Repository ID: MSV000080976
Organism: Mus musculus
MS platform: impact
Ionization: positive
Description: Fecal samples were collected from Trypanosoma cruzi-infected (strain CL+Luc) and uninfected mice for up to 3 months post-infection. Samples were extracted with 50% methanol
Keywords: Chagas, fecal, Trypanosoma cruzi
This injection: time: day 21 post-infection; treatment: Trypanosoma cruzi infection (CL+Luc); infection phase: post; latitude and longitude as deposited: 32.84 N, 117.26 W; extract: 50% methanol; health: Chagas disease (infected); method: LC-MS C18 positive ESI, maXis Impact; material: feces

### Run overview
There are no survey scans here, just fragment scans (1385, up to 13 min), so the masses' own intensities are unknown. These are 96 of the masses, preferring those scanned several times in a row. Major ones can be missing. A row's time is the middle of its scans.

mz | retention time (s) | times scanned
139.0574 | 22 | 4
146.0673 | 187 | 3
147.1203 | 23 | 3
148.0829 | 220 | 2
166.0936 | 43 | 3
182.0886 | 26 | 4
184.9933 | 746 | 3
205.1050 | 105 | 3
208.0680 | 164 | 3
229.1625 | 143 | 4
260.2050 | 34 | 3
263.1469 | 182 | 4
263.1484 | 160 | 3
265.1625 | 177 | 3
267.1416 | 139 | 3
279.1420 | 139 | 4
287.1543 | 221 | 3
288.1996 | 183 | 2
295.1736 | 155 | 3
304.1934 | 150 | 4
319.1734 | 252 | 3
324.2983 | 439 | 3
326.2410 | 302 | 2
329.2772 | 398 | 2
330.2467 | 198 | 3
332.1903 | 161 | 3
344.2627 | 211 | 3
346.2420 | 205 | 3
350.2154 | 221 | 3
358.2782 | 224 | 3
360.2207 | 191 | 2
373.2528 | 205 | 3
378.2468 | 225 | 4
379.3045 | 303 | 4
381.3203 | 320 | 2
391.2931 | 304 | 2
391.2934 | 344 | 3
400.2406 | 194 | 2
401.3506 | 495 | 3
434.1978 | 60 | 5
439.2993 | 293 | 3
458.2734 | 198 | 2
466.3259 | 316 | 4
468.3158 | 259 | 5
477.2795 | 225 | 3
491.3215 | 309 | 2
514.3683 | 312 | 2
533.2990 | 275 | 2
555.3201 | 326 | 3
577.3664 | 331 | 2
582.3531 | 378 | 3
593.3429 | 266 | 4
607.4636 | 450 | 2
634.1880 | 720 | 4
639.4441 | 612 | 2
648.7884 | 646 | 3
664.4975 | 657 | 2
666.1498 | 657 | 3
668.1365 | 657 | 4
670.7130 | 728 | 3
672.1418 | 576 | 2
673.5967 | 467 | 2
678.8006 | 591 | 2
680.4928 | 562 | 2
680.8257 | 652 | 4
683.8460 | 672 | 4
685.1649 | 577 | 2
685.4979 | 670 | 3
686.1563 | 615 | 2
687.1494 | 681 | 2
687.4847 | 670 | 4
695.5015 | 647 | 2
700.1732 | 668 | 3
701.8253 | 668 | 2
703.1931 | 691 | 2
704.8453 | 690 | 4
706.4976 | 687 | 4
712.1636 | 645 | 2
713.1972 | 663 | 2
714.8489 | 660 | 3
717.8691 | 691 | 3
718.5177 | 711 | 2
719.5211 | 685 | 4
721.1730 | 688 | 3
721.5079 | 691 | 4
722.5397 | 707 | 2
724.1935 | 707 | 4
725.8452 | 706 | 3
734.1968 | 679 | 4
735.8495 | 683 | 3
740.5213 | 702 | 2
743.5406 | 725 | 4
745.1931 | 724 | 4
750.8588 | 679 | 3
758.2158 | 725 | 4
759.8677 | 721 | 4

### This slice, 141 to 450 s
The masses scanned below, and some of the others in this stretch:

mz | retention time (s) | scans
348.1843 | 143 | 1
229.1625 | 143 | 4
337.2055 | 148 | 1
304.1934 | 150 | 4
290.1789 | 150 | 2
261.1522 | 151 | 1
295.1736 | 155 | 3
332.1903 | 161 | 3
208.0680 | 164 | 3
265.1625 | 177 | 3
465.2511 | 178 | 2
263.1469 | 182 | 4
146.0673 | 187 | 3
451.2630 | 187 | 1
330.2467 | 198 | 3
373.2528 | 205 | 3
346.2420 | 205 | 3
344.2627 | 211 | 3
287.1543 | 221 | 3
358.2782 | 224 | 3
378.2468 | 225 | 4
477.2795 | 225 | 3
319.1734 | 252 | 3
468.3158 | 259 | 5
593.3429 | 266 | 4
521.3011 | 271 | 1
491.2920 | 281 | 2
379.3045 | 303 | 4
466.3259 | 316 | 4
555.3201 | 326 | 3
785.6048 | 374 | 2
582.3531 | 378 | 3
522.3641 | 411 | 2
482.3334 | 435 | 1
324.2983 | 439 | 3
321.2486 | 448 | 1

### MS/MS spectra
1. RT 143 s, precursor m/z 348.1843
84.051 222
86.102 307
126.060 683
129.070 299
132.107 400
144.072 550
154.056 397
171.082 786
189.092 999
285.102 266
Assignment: No confident match or formula.

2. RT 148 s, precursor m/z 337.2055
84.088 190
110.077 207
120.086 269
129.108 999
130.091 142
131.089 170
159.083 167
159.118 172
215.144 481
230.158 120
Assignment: Small ions: 159.118 C12H15+.

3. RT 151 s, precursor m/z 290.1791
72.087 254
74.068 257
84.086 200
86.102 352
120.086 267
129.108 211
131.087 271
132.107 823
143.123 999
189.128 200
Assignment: Small ions: 131.087 C10H11+.

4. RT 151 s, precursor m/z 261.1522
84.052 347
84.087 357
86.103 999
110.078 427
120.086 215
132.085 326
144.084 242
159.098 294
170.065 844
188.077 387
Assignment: No confident match or formula.

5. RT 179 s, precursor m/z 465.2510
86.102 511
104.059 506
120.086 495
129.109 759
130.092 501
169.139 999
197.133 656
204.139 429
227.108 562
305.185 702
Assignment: Unassigned.

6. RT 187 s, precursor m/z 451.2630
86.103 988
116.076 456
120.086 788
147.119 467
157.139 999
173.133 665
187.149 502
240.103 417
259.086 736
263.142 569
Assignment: Small ions: 147.119 C11H15+.

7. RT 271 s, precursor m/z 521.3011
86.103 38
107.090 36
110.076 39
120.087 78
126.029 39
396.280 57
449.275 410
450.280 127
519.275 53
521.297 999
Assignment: Not annotated.

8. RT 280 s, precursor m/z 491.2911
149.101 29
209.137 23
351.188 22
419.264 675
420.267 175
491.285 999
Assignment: Level 4: C26H39FN4O2S | [M+H]+.
Annotated peaks: 491.285: precursor | 149.101: C7H17OS+

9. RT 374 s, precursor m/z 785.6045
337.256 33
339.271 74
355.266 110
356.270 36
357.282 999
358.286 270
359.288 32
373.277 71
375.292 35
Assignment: Tentative composition C48H81O8+. This scan alone may not settle the call. Estimated probability 0.56.
Annotated peaks: 373.277: C24H37O3+ | 357.282: C24H37O2+ | 355.266: C24H35O2+ | 339.271: C24H35O+

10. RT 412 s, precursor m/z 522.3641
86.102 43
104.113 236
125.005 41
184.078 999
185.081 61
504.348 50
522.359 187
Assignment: The ion is C26H53NO7P+. Estimated probability 1.00. Likely class: Glycerophospholipids.
Annotated peaks: 522.359: precursor | 504.348: C26H51NO6P+ (loss of H2O) | 184.078: C12H10NO+

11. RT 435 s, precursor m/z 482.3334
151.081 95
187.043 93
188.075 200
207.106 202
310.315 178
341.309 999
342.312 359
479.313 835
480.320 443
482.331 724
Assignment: Ranked ion formulas (unconfirmed): C27H48NO4S+, score 0.33.

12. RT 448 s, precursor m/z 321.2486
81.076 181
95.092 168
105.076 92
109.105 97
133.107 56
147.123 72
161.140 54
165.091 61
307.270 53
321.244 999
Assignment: Small ions: 161.140 C6H17N4O+, 147.123 C5H15N4O+.

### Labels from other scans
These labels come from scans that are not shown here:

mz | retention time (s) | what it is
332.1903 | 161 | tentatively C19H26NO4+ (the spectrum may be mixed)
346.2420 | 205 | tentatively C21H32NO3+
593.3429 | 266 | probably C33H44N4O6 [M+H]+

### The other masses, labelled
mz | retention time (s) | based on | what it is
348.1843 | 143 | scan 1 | no label
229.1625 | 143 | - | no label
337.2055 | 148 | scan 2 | no label
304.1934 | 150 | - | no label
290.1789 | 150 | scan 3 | no label
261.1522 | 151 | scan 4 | no label
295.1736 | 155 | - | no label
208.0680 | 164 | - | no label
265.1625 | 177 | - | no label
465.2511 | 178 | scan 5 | no label
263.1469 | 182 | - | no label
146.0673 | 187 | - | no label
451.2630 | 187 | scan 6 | no label
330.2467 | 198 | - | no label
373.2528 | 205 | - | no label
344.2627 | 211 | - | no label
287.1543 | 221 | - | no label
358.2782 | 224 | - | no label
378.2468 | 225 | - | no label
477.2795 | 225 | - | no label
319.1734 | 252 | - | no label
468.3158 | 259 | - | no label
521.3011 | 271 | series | probably an ethoxylated polymer, one of a series 44.026 Da apart in neutral mass
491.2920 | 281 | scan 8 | probably C26H39FN4O2S [M+H]+
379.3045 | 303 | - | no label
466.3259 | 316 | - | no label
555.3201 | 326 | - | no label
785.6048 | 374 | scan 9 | tentatively C48H81O8+
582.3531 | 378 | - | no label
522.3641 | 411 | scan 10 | C26H53NO7P+
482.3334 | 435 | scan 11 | no label
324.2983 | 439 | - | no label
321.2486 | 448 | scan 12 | no label